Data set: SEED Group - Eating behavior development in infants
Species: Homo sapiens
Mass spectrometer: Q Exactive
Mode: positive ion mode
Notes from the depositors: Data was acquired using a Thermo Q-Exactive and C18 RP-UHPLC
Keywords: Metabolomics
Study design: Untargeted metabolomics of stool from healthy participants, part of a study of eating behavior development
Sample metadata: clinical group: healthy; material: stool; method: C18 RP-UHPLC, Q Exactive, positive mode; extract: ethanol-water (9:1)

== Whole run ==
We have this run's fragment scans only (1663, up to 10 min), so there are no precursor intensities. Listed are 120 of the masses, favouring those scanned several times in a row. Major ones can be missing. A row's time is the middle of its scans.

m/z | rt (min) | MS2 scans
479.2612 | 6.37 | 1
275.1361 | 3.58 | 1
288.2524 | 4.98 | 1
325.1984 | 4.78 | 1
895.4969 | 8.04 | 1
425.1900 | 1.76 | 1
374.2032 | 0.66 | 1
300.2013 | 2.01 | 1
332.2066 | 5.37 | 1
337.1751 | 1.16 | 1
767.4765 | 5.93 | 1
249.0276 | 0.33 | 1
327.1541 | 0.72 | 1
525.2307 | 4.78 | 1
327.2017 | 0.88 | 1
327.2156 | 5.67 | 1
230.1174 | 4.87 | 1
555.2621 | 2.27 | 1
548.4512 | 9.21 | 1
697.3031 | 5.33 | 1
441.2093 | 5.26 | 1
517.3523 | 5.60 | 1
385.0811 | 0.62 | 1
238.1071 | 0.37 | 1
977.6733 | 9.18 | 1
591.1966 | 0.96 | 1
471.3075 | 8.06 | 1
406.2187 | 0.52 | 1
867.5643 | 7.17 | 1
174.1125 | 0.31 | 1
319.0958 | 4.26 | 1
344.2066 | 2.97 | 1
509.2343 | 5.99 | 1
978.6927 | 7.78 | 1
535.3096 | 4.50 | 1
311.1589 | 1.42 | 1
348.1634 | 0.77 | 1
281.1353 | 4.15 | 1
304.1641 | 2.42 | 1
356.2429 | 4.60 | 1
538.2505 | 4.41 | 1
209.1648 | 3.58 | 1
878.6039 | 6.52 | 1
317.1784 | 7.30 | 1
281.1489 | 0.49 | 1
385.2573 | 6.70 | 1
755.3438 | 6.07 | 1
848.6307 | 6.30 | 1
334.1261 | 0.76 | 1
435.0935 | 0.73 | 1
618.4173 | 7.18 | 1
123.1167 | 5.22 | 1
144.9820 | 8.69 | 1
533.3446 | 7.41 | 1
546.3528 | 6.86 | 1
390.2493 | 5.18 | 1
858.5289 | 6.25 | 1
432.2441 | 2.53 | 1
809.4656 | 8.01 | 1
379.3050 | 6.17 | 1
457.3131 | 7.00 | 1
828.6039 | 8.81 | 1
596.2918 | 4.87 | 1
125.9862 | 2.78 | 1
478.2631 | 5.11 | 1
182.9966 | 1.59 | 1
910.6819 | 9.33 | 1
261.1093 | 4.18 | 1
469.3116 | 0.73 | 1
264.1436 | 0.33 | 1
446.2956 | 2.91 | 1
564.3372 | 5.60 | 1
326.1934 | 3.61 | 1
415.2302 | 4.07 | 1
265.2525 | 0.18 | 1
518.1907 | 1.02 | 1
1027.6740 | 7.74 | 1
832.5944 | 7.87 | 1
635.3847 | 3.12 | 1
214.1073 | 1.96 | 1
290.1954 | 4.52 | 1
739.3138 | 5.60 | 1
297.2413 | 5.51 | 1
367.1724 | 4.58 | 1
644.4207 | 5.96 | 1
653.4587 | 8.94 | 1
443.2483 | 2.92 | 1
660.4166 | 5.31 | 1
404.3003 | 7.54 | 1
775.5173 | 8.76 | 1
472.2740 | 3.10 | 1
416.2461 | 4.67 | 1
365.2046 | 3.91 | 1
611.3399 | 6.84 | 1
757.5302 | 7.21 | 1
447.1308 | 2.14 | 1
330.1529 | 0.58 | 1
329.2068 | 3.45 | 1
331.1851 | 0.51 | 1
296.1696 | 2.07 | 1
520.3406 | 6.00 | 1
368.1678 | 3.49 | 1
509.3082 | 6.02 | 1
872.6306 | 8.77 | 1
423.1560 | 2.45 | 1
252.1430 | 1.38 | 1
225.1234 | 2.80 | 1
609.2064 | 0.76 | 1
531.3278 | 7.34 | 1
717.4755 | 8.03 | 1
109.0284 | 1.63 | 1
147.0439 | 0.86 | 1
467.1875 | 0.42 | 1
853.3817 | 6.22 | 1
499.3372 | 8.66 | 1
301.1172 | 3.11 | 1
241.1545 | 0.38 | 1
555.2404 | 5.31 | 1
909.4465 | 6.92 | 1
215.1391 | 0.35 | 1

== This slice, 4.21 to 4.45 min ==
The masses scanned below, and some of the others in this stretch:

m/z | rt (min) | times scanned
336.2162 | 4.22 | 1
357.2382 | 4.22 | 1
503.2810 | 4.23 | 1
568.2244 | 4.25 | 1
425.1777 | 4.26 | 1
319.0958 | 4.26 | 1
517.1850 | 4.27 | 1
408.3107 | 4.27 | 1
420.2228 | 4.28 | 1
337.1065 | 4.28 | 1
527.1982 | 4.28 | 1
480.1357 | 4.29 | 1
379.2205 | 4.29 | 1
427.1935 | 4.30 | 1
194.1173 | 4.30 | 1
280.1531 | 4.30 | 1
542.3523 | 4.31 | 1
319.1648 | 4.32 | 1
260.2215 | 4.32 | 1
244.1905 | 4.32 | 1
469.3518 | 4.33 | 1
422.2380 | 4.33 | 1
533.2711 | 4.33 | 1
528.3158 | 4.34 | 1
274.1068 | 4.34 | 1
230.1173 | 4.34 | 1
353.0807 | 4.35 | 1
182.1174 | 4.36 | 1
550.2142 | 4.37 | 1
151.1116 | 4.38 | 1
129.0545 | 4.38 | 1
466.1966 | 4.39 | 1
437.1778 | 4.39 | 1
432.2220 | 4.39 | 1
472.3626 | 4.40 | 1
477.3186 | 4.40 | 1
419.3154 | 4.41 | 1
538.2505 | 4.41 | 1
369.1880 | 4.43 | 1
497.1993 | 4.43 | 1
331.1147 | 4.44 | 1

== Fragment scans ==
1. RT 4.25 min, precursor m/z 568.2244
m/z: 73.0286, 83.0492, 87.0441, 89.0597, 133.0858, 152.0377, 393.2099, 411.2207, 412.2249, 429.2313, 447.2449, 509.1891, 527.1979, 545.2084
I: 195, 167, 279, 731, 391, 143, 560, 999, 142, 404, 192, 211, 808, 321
Fragments with one fitting formula: 89.0597 C4H9O2+, 87.0441 C4H7O2+, 83.0492 C5H7O+, 73.0286 C3H5O2+. Formula: undetermined. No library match.

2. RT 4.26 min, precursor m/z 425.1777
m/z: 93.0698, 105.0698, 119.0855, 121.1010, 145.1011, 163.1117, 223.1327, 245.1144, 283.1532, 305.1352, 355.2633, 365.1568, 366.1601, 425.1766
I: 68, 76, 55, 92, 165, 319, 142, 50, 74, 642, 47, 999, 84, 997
Ion C19H30NaO9+, likely [M+Na]+ of C19H30O9; structure open. (p = 0.97).
Fragment ions: 93.0698 C7H9+ | 105.0698 C8H9+ | 119.0855 C9H11+ | 121.1010 C9H13+ | 145.1011 C11H13+ | 163.1117 C11H15O+ | 223.1327 C13H19O3+ | 245.1144 C13H18NaO3+ | 283.1532 C15H23O5+ | 305.1352 C15H22NaO5+ | 365.1568 C17H26NaO7+ (loss of C2H4O2) | 425.1766 precursor
Structure candidates for C19H30O9 [M+Na]+, most likely first: CCC(OC(C)=O)C(C)C1OC(OC(C)=O)(C(=O)OC)CC(OC(C)=O)C1C 7% | CC(=O)OCC(OC(C)=O)C(OC(C)=O)C1OC(C)(C)CC(OC(C)=O)C1C 5% | CCC(OC(C)=O)C(OC(C)=O)C1OC(C)(C(=O)OC)CC(OC(C)=O)C1C 4% | CCC(OC(C)=O)C(OC(C)=O)C1OC(OC(C)=O)(C(=O)OC)CC(C)C1C 4% | none of these 80%

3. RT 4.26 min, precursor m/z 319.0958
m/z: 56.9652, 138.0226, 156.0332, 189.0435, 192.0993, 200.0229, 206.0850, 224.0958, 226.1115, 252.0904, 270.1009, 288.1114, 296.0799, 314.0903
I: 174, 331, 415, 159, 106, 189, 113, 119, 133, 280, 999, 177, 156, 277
Reads as calcium adduct ion (CaC14H19N2O4+). (p = 0.65)

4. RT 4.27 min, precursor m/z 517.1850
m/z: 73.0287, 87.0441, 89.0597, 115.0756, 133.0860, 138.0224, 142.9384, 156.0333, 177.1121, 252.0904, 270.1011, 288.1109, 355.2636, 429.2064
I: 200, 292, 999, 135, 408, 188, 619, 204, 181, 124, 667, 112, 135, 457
Fragments with one fitting formula: 115.0756 C6H11O2+, 89.0597 C4H9O2+, 87.0441 C4H7O2+, 73.0287 C3H5O2+. Formula: undetermined. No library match.

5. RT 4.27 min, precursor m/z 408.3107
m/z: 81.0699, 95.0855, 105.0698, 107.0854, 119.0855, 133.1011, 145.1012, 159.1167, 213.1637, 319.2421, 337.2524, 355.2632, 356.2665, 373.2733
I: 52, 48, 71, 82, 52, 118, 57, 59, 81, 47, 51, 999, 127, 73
Tentatively 7alpha-hydroxy-3-oxo-5beta-cholan-24-oate, CC(CCC(=O)O)C1CCC2C3C(O)CC4CC(=O)CCC4(C)C3CCC12C or a related isomer (C24H38O4, [M+NH4]+). (p = 0.68). Likely class: Steroids and steroid derivatives.
Fragment ions: 81.0699 C6H9+ | 95.0855 C7H11+ | 105.0698 C8H9+ | 107.0854 C8H11+ | 119.0855 C9H11+ | 145.1012 C11H13+ | 159.1167 C12H15+ | 213.1637 C16H21+ | 319.2421 C24H31+ | 337.2524 C24H33O+ | 355.2632 C24H35O2+ (loss of 2 H2O + NH3) | 373.2733 C24H37O3+ (loss of H2O + NH3)

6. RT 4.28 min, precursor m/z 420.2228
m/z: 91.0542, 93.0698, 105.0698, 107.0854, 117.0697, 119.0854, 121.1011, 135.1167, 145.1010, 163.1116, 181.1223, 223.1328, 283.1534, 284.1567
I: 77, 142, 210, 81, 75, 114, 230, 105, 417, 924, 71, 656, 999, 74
Comes out with scan 2, and together they fit one molecule, C19H30O9, as [M+Na]+ there and [M+NH4]+ here. The ion is then C19H34NO9+.
Fragment ions: 91.0542 C7H7+ | 93.0698 C7H9+ | 105.0698 C8H9+ | 107.0854 C8H11+ | 117.0697 C9H9+ | 119.0854 C9H11+ | 121.1011 C9H13+ | 135.1167 C10H15+ | 145.1010 C11H13+ | 163.1116 C11H15O+ | 181.1223 C11H17O2+ | 223.1328 C13H19O3+ | 283.1534 C15H23O5+
Structure candidates for C19H30O9 [M+NH4]+, most likely first: CC(=O)OCC(OC(C)=O)C(OC(C)=O)C1OC(C)(C)CC(OC(C)=O)C1C 7% | CCC(OC(C)=O)C(C)C1OC(OC(C)=O)(C(=O)OC)CC(OC(C)=O)C1C 3% | none of these 90%

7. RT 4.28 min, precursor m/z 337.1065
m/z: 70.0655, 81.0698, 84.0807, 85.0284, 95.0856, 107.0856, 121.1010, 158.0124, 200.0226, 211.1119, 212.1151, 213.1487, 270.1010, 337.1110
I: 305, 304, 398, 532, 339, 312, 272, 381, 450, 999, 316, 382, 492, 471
Fragments with one fitting formula: 121.1010 C9H13+, 107.0856 C8H11+, 95.0856 C7H11+, 85.0284 C4H5O2+, 84.0807 C5H10N+, 81.0698 C6H9+, 70.0655 C4H8N+. Formula: undetermined. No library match.

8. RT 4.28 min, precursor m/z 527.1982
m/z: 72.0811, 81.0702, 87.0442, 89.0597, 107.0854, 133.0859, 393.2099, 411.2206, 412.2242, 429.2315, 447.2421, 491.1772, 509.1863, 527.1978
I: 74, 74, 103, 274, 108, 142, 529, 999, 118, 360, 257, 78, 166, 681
Mass differences fit SO3 to 447.2421. Fragments with one fitting formula: 107.0854 C8H11+, 89.0597 C4H9O2+, 87.0442 C4H7O2+, 81.0702 C6H9+, 72.0811 C4H10N+. Formula: undetermined. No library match.

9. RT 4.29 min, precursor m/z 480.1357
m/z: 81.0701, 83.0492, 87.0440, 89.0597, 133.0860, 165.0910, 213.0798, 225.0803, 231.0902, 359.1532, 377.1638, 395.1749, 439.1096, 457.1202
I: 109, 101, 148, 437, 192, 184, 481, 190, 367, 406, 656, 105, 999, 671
Fragments with one fitting formula: 89.0597 C4H9O2+, 87.0440 C4H7O2+, 83.0492 C5H7O+, 81.0701 C6H9+. Formula: undetermined. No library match.

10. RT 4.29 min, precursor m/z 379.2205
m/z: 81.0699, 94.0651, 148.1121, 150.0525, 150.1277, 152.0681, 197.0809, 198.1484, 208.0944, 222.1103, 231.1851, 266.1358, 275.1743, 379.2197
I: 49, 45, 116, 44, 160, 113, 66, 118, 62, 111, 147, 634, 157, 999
Ion C18H32N2NaO5+, likely [M+Na]+ of C18H32N2O5; structure open. (p = 0.76). Likely class: Carboxylic acids and derivatives. Another ion of the same compound would help confirm this.
Fragment ions: 81.0699 C6H9+ | 94.0651 C6H8N+ | 148.1121 C10H14N+ | 150.0525 C6H9NNaO2+ | 150.1277 C10H16N+ | 152.0681 C6H11NNaO2+ | 197.0809 C10H13O4+ | 198.1484 C11H20NO2+ | 208.0944 C9H15NNaO3+ | 222.1103 C10H17NNaO3+ | 231.1851 C15H23N2+ | 266.1358 C12H21NNaO4+ | 275.1743 C16H23N2O2+ | 379.2197 precursor

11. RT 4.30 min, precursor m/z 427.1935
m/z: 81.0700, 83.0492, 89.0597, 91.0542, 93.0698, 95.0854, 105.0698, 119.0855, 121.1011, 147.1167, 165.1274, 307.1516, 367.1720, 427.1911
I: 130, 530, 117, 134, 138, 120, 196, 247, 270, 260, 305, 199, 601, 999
Ion C19H32NaO9+, likely [M+Na]+ of C19H32O9; structure open. (p = 0.97). Likely class: Carboxylic acids and derivatives.
Fragment ions: 81.0700 C6H9+ | 83.0492 C5H7O+ | 89.0597 C4H9O2+ | 91.0542 C7H7+ | 93.0698 C7H9+ | 95.0854 C7H11+ | 105.0698 C8H9+ | 119.0855 C9H11+ | 121.1011 C9H13+ | 147.1167 C11H15+ | 165.1274 C11H17O+ | 307.1516 C15H24NaO5+ | 367.1720 C17H28NaO7+ (loss of C2H4O2) | 427.1911 precursor

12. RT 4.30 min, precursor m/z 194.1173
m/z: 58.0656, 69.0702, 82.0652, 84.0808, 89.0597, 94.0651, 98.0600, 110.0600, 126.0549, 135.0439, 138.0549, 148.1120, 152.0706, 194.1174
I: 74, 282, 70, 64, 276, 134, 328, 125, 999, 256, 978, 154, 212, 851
The ion is C11H16NO2+. (p = 0.98).
Fragment ions: 58.0656 C3H8N+ | 69.0702 C5H9+ | 82.0652 C5H8N+ | 84.0808 C5H10N+ | 94.0651 C6H8N+ | 98.0600 C5H8NO+ (loss of C6H8O) | 110.0600 C6H8NO+ (loss of C5H8O) | 126.0549 C6H8NO2+ (loss of C5H8) | 135.0439 C8H7O2+ (loss of C3H9N) | 138.0549 C7H8NO2+ (loss of C4H8) | 148.1120 C10H14N+ (loss of CH2O2) | 152.0706 C8H10NO2+ (loss of C3H6) | 194.1174 precursor

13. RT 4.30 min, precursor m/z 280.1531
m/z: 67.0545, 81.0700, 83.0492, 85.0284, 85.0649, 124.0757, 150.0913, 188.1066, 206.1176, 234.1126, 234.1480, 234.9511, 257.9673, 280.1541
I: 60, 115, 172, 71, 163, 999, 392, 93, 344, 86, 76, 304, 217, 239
Tentative composition C15H22NO4+. (p = 0.81).
Fragment ions: 67.0545 C5H7+ | 81.0700 C6H9+ | 83.0492 C5H7O+ | 85.0284 C4H5O2+ | 85.0649 C5H9O+ | 124.0757 C7H10NO+ | 150.0913 C9H12NO+ | 188.1066 C12H14NO+ (loss of C3H8O3) | 206.1176 C12H16NO2+ (loss of C3H6O2) | 234.1126 C13H16NO3+ (loss of C2H6O) | 234.1480 C14H20NO2+ (loss of CH2O2) | 280.1541 precursor

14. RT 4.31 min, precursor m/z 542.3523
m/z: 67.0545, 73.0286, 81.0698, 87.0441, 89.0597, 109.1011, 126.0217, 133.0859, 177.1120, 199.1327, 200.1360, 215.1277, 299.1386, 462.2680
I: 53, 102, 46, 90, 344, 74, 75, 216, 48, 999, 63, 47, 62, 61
Ion C25H52NO11+, likely [M+NH4]+ of C25H48O11; structure open. (p = 0.71).
Fragment ions: 67.0545 C5H7+ | 73.0286 C3H5O2+ | 81.0698 C6H9+ | 87.0441 C4H7O2+ | 89.0597 C4H9O2+ | 109.1011 C8H13+ | 177.1120 C8H17O4+ | 199.1327 C11H19O3+ | 215.1277 C11H19O4+ | 462.2680 C22H40NO9+

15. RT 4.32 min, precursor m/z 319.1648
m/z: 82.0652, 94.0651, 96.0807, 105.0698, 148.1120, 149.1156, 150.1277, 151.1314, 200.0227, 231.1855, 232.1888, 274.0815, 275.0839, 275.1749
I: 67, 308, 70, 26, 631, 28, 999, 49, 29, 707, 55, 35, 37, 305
Ion C17H23N2O4+, likely [M+H]+ of C17H22N2O4; structure open. (p = 0.76).
Fragment ions: 82.0652 C5H8N+ | 94.0651 C6H8N+ | 96.0807 C6H10N+ | 148.1120 C10H14N+ | 150.1277 C10H16N+ | 231.1855 C15H23N2+ (loss of C2O4) | 275.1749 C16H23N2O2+ (loss of CO2)

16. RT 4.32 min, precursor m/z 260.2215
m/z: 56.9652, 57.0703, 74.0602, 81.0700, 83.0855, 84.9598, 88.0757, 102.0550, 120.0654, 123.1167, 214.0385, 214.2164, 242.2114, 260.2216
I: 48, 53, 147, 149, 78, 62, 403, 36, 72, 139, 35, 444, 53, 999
Ion C14H30NO3+, likely [M+H]+ of C14H29NO3; structure open. (p = 0.97). Likely class: Carboxylic acids and derivatives.
Fragment ions: 57.0703 C4H9+ | 74.0602 C3H8NO+ | 81.0700 C6H9+ | 83.0855 C6H11+ | 88.0757 C4H10NO+ | 102.0550 C4H8NO2+ | 120.0654 C4H10NO3+ | 123.1167 C9H15+ | 214.2164 C13H28NO+ (loss of CH2O2) | 242.2114 C14H28NO2+ (loss of H2O) | 260.2216 precursor
Structure candidates for C14H29NO3 [M+H]+, most likely first: CCCCCCCCCCN(CCO)CC(=O)O (in silico) 7% | CCCCCCCCCCNC(C(=O)O)C(C)O 4% | none of these 89%

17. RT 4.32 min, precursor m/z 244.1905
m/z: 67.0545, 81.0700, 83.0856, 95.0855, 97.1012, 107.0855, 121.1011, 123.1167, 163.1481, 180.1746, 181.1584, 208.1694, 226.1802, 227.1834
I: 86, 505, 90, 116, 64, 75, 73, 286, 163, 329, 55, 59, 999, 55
Ion C13H26NO3+, likely [M+H]+ of C13H25NO3; structure open. (p = 0.97).
Fragment ions: 67.0545 C5H7+ | 81.0700 C6H9+ | 83.0856 C6H11+ | 95.0855 C7H11+ | 97.1012 C7H13+ | 107.0855 C8H11+ | 121.1011 C9H13+ | 123.1167 C9H15+ | 163.1481 C12H19+ | 180.1746 C12H22N+ (loss of CH2O2 + H2O) | 181.1584 C12H21O+ (loss of CH5NO2) | 208.1694 C13H22NO+ (loss of 2 H2O) | 226.1802 C13H24NO2+ (loss of H2O)
Structure candidates for C13H25NO3 [M+H]+, most likely first: 13-amino-13-oxotridecanoic acid, NC(=O)CCCCCCCCCCCC(=O)O (in silico) 21% | none of these 79%

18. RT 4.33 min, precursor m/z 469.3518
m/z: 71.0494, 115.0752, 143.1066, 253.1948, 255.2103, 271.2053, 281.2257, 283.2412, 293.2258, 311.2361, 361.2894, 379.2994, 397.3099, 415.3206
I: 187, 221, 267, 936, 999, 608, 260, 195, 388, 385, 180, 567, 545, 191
Ion C27H49O6+, likely [M+H]+ of C27H48O6; structure open. (p = 0.92). Likely class: Steroids and steroid derivatives.
Fragment ions: 71.0494 C4H7O+ | 115.0752 C6H11O2+ | 143.1066 C8H15O2+ | 253.1948 C19H25+ | 255.2103 C19H27+ | 379.2994 C27H39O+ | 397.3099 C27H41O2+ | 415.3206 C27H43O3+ (loss of 3 H2O)

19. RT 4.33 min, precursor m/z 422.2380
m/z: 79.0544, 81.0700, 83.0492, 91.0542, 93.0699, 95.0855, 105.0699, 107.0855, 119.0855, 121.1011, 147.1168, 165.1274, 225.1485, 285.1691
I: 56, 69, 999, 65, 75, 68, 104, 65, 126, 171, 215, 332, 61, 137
Elutes with scan 11, and together they fit one molecule, C19H32O9, as [M+Na]+ there and [M+NH4]+ here. That would make the ion C19H36NO9+.
Fragment ions: 79.0544 C6H7+ | 81.0700 C6H9+ | 83.0492 C5H7O+ | 91.0542 C7H7+ | 93.0699 C7H9+ | 95.0855 C7H11+ | 105.0699 C8H9+ | 107.0855 C8H11+ | 119.0855 C9H11+ | 121.1011 C9H13+ | 147.1168 C11H15+ | 165.1274 C11H17O+ | 225.1485 C13H21O3+ | 285.1691 C15H25O5+

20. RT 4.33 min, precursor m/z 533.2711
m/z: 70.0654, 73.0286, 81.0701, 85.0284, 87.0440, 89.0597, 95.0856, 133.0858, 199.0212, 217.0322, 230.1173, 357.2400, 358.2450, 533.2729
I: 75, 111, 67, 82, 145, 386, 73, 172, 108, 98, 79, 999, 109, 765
Ion C27H42NaO9+, likely [M+Na]+ of C27H42O9; structure open. (p = 0.95).
Fragment ions: 73.0286 C3H5O2+ | 81.0701 C6H9+ | 85.0284 C4H5O2+ | 87.0440 C4H7O2+ | 89.0597 C4H9O2+ | 95.0856 C7H11+ | 199.0212 C6H8NaO6+ | 217.0322 C6H10NaO7+ | 357.2400 C21H34NaO3+ | 533.2729 precursor

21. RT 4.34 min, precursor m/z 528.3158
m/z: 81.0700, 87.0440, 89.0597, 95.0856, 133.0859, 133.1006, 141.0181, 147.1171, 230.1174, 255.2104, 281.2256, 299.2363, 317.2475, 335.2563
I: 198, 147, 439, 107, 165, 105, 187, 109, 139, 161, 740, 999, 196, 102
Comes out with scan 20, and the two masses fit one molecule, C27H42O9, as [M+Na]+ there and [M+NH4]+ here. The ion is then C27H46NO9+.
Fragment ions: 81.0700 C6H9+ | 87.0440 C4H7O2+ | 89.0597 C4H9O2+ | 95.0856 C7H11+ | 141.0181 C6H5O4+ | 147.1171 C11H15+ | 230.1174 C14H16NO2+ | 255.2104 C19H27+ | 281.2256 C21H29+ | 299.2363 C21H31O+ | 317.2475 C21H33O2+ | 335.2563 C21H35O3+

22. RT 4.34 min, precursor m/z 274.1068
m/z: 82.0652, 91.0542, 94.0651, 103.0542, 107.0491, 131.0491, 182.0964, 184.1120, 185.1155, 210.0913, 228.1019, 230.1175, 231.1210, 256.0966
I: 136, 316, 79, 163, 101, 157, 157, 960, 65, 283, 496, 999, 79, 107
Ion C15H16NO4+, likely [M+H]+ of C15H15NO4; structure open. (p = 1.00). Likely class: Phenylpropanoic acids.
Fragment ions: 82.0652 C5H8N+ | 91.0542 C7H7+ | 94.0651 C6H8N+ | 103.0542 C8H7+ | 107.0491 C7H7O+ | 131.0491 C9H7O+ | 182.0964 C13H12N+ (loss of C2H4O4) | 184.1120 C13H14N+ (loss of C2H2O4) | 210.0913 C14H12NO+ (loss of CH2O2 + H2O) | 228.1019 C14H14NO2+ (loss of CH2O2) | 230.1175 C14H16NO2+ (loss of CO2) | 256.0966 C15H14NO3+ (loss of H2O)
Structure candidates for C15H15NO4 [M+H]+, most likely first: Cc1ccc(C(=O)O)n1C(Cc1ccccc1)C(=O)O (in silico) 9% | 3,4-dimethyl-4-phenyl-1H-pyridine-2,6-dicarboxylic acid, CC1=C(C(=O)O)NC(C(=O)O)=CC1(C)c1ccccc1 3% | CC1=C(C(=O)O)C(c2ccccc2)C(C)C(C(=O)O)=N1 3% | none of these 85%

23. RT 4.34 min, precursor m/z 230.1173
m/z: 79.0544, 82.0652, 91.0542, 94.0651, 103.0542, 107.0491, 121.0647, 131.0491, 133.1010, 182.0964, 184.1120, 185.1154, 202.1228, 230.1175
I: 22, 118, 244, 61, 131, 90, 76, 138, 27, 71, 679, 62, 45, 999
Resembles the [M+H]+ spectrum of 3-phenyl-2-pyrrolylpropanoic acid (O=C(O)C(Cc1ccccc1)n1cccc1, m/z 216.1019); the precursor differs by +CH2. That gives C14H15NO2 ([M+H]+). Most simply one more CH2 (methylated form or homolog), position undetermined. The formula is firmer than the structure.
Fragment ions: 79.0544 C6H7+ | 82.0652 C5H8N+ | 91.0542 C7H7+ | 94.0651 C6H8N+ | 103.0542 C8H7+ | 107.0491 C7H7O+ | 121.0647 C8H9O+ | 131.0491 C9H7O+ (loss of C5H9NO) | 182.0964 C13H12N+ (loss of CH4O2) | 184.1120 C13H14N+ (loss of CH2O2) | 202.1228 C13H16NO+ (loss of CO) | 230.1175 precursor

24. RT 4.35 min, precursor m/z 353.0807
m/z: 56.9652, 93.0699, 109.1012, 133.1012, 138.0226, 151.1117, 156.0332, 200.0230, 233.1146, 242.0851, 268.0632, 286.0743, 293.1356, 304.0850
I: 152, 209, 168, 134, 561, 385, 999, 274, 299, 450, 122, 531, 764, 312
Fragments with one fitting formula: 151.1117 C10H15O+, 109.1012 C8H13+, 93.0699 C7H9+. Formula: undetermined. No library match.

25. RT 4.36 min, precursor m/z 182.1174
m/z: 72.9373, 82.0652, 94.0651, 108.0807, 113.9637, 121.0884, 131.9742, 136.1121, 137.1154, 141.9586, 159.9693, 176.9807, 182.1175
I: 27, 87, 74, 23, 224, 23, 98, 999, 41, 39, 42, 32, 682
Tentative composition C10H16NO2+. (p = 0.67).
Fragment ions: 82.0652 C5H8N+ | 94.0651 C6H8N+ (loss of C4H8O2) | 136.1121 C9H14N+ (loss of CH2O2) | 182.1175 precursor

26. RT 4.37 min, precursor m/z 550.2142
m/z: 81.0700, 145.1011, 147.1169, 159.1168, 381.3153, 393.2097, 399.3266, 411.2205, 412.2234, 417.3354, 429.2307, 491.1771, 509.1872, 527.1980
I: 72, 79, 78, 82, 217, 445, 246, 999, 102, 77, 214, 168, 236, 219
Fragments with one fitting formula: 159.1168 C12H15+, 147.1169 C11H15+, 145.1011 C11H13+, 81.0700 C6H9+. Formula: undetermined. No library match.

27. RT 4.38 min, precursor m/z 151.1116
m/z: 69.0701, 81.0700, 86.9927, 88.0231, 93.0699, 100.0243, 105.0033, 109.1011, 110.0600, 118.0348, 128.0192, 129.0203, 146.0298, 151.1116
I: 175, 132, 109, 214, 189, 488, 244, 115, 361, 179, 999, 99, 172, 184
The ion is C10H15O+. This scan alone may not settle the call. Much of the strong signal is not assigned to this ion.

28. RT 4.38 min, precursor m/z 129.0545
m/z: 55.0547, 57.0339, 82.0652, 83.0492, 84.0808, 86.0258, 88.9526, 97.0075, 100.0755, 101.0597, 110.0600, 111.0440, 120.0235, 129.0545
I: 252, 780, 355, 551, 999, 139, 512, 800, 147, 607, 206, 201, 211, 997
Mass differences fit H2O to 111.0440, CO to 101.0597, CH2O2 to 83.0492, C2H2O3 to 55.0547. Fragments with one fitting formula: 111.0440 C6H7O2+, 101.0597 C5H9O2+, 83.0492 C5H7O+, 57.0339 C3H5O+, 55.0547 C4H7+. Formula: undetermined. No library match.

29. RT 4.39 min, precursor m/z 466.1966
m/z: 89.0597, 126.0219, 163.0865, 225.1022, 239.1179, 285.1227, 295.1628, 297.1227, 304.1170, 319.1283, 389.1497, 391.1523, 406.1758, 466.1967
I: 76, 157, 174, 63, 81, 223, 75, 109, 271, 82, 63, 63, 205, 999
Tentative composition C25H28N3O6+. (p = 0.81).
Fragment ions: 163.0865 C9H11N2O+ | 225.1022 C14H13N2O+ | 239.1179 C15H15N2O+ | 285.1227 C16H17N2O3+ | 297.1227 C17H17N2O3+ | 304.1170 C16H18NO5+ | 319.1283 C16H19N2O5+ | 389.1497 C23H21N2O4+ (loss of C2H7NO2) | 406.1758 C23H24N3O4+ (loss of C2H4O2) | 466.1967 precursor
Structure candidates for C25H27N3O6 [M+H]+, most likely first: Uroerythrin, C=CC1=C(C)C(=O)N=C1C=c1[nH]c(=Cc2[nH]c(O)c(C)c2CCC(=O)O)c(CCC(=O)O)c1C 19% | C=CC1=C(C)C(=O)NC1=Cc1[nH]c(C=C2NC(=O)C(C)=C2CCC(=O)O)c(CCC(=O)O)c1C 6% | C=CC1=C(C)C(=Cc2[nH]c(C=C3NC(=O)C(C)=C3CCC(=O)O)c(CCC(=O)O)c2C)NC1=O 4% | C=CC1=C(C)C(C=c2[nH]c(=Cc3[nH]c(O)c(C)c3CCC(=O)O)c(CCC(=O)O)c2C)=NC1=O 4% | none of these 67%

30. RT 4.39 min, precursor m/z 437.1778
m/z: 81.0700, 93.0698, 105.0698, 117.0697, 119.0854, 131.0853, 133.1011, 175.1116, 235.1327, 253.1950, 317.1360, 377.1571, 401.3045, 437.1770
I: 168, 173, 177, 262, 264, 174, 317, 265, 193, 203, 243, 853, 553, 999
Ion C20H30NaO9+, likely [M+Na]+ of C20H30O9; structure open. (p = 0.99). Likely class: Carboxylic acids and derivatives.
Fragment ions: 81.0700 C6H9+ | 93.0698 C7H9+ | 105.0698 C8H9+ | 117.0697 C9H9+ | 119.0854 C9H11+ | 131.0853 C10H11+ | 175.1116 C12H15O+ | 235.1327 C14H19O3+ | 317.1360 C16H22NaO5+ | 377.1571 C18H26NaO7+ (loss of C2H4O2) | 437.1770 precursor

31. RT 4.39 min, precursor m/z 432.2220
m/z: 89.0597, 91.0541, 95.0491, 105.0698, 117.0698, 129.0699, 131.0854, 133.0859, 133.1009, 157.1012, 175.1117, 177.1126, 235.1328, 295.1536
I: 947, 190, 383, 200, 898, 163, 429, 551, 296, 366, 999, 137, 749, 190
Comes out with scan 30, and together they fit one molecule, C20H30O9, as [M+Na]+ there and [M+NH4]+ here. So this ion is probably C20H34NO9+.
Fragment ions: 89.0597 C4H9O2+ | 91.0541 C7H7+ | 95.0491 C6H7O+ | 105.0698 C8H9+ | 117.0698 C9H9+ | 129.0699 C10H9+ | 131.0854 C10H11+ | 157.1012 C12H13+ | 175.1117 C12H15O+ | 177.1126 C8H17O4+ | 235.1328 C14H19O3+ | 295.1536 C16H23O5+

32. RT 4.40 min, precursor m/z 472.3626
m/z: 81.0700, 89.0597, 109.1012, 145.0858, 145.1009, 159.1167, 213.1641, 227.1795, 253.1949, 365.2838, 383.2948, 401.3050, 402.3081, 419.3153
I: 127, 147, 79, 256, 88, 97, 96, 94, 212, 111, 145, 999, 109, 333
Ion C26H50NO6+, likely [M+NH4]+ of C26H46O6; structure open. (p = 0.88). Likely class: Steroids and steroid derivatives.
Fragment ions: 81.0700 C6H9+ | 109.1012 C8H13+ | 145.0858 C7H13O3+ | 145.1009 C11H13+ | 159.1167 C12H15+ | 213.1641 C16H21+ | 227.1795 C17H23+ | 253.1949 C19H25+ | 383.2948 C26H39O2+ | 401.3050 C26H41O3+ | 419.3153 C26H43O4+ (loss of 2 H2O + NH3)
Structure candidates for C26H46O6 [M+NH4]+, most likely first: 27-Norcholestanehexol, CC(CCC(O)C(O)CO)C1CCC2C3C(O)CC4CC(O)CCC4(C)C3CC(O)C12C 44% | none of these 56%

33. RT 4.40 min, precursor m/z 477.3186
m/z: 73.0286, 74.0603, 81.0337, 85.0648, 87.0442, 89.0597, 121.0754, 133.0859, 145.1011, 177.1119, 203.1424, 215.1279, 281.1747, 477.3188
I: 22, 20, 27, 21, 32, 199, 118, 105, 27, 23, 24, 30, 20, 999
Comes out with scan 32, and together they fit one molecule, C26H46O6, as [M+NH4]+ there and [M+Na]+ here. Going by this scan only: Fragments with one fitting formula: 145.1011 C11H13+, 121.0754 C7H9N2+, 89.0597 C4H9O2+, 87.0442 C4H7O2+, 85.0648 C5H9O+, 81.0337 C5H5O+, 74.0603 C3H8NO+, 73.0286 C3H5O2+. Formula: undetermined. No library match.

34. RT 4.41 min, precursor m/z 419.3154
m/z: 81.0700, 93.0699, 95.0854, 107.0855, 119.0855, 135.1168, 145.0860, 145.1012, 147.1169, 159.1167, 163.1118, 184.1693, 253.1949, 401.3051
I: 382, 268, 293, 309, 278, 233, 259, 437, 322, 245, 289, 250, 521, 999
Appears at about the same time as scan 32, and together they fit one molecule, C26H46O6, as [M+NH4]+ there and [M+H-2H2O]+ here. That would make the ion C26H43O4+.
Fragment ions: 81.0700 C6H9+ | 93.0699 C7H9+ | 95.0854 C7H11+ | 107.0855 C8H11+ | 119.0855 C9H11+ | 135.1168 C10H15+ | 145.0860 C7H13O3+ | 145.1012 C11H13+ | 147.1169 C11H15+ | 159.1167 C12H15+ | 163.1118 C11H15O+ | 401.3051 C26H41O3+ (loss of H2O)

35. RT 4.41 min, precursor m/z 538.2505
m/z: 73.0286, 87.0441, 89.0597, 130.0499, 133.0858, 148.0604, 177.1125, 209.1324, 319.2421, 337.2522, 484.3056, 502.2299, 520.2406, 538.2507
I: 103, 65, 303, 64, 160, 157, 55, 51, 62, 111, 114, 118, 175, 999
Mass differences fit H2O to 520.2406, 2 H2O to 502.2299. Fragments with one fitting formula: 130.0499 C5H8NO3+, 89.0597 C4H9O2+, 87.0441 C4H7O2+, 73.0286 C3H5O2+. Formula: undetermined. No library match.

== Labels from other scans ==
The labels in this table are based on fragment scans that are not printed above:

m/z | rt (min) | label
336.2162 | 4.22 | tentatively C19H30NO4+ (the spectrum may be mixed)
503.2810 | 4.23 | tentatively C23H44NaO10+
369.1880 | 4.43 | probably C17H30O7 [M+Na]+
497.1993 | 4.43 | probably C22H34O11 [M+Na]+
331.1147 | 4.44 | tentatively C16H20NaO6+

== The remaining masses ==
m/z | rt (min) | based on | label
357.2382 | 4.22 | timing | probably [M+H]+ of the molecule that gives 379.2205 (C18H32N2O5)
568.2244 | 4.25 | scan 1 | not assigned
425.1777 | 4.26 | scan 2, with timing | probably [M+Na]+ of the molecule that gives 420.2228 (C19H30O9)
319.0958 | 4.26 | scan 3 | probably a calcium adduct ion
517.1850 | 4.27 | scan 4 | not assigned
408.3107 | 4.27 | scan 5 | tentatively 7alpha-hydroxy-3-oxo-5beta-cholan-24-oate or an isomer, C24H38O4 [M+NH4]+
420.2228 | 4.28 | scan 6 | probably C19H30O9 [M+NH4]+
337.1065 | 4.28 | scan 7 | not assigned
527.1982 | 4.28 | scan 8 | not assigned
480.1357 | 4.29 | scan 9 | not assigned
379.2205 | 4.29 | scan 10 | probably C18H32N2O5 [M+Na]+
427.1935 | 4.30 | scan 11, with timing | probably [M+Na]+ of the molecule that gives 422.2380 (C19H32O9)
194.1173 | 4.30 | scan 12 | C11H16NO2+
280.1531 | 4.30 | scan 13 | tentatively C15H22NO4+
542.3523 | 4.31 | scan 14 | probably C25H48O11 [M+NH4]+
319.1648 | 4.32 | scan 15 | probably C17H22N2O4 [M+H]+
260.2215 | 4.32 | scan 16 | probably C14H29NO3 [M+H]+
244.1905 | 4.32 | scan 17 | probably C13H25NO3 [M+H]+
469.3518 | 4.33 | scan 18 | probably C27H48O6 [M+H]+
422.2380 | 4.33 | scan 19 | probably C19H32O9 [M+NH4]+
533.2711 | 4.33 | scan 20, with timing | probably [M+Na]+ of the molecule that gives 528.3158 (C27H42O9)
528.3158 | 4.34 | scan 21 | probably C27H42O9 [M+NH4]+
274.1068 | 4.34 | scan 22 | probably C15H15NO4 [M+H]+
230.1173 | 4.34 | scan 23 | probably C14H15NO2 [M+H]+
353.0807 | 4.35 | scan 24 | not assigned
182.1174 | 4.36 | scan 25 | tentatively C10H16NO2+
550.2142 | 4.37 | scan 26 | not assigned
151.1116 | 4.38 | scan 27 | probably C10H15O+ (the spectrum may be mixed)
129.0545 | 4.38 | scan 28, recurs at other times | not assigned (perhaps background, or a peak's tail)
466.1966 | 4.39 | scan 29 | tentatively C25H28N3O6+
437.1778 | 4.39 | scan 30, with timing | probably [M+Na]+ of the molecule that gives 432.2220 (C20H30O9)
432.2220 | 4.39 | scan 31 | probably C20H30O9 [M+NH4]+
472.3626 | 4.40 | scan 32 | probably C26H46O6 [M+NH4]+
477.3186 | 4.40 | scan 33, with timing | probably [M+Na]+ of the molecule that gives 472.3626 (C26H46O6)
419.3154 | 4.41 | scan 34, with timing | probably [M+H-2H2O]+ of the molecule that gives 472.3626 (C26H46O6)
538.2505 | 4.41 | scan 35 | not assigned

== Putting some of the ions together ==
- At 4.28 min, 2 masses probably come from one molecule, C19H30O9: 420.2228 [M+NH4]+ and 425.1777 [M+Na]+.
- At 4.29 min, 2 masses probably come from one molecule, C18H32N2O5: 379.2205 [M+Na]+ and 357.2382 [M+H]+.
- At 4.33 min, 2 masses probably come from one molecule, C19H32O9: 422.2380 [M+NH4]+ and 427.1935 [M+Na]+.
- At 4.34 min, 2 masses probably come from one molecule, C27H42O9: 528.3158 [M+NH4]+ and 533.2711 [M+Na]+.
- At 4.39 min, 2 masses probably come from one molecule, C20H30O9: 432.2220 [M+NH4]+ and 437.1778 [M+Na]+.
- At 4.40 min, 3 masses probably come from one molecule, C26H46O6: 472.3626 [M+NH4]+, 477.3186 [M+Na]+ and 419.3154 [M+H-2H2O]+.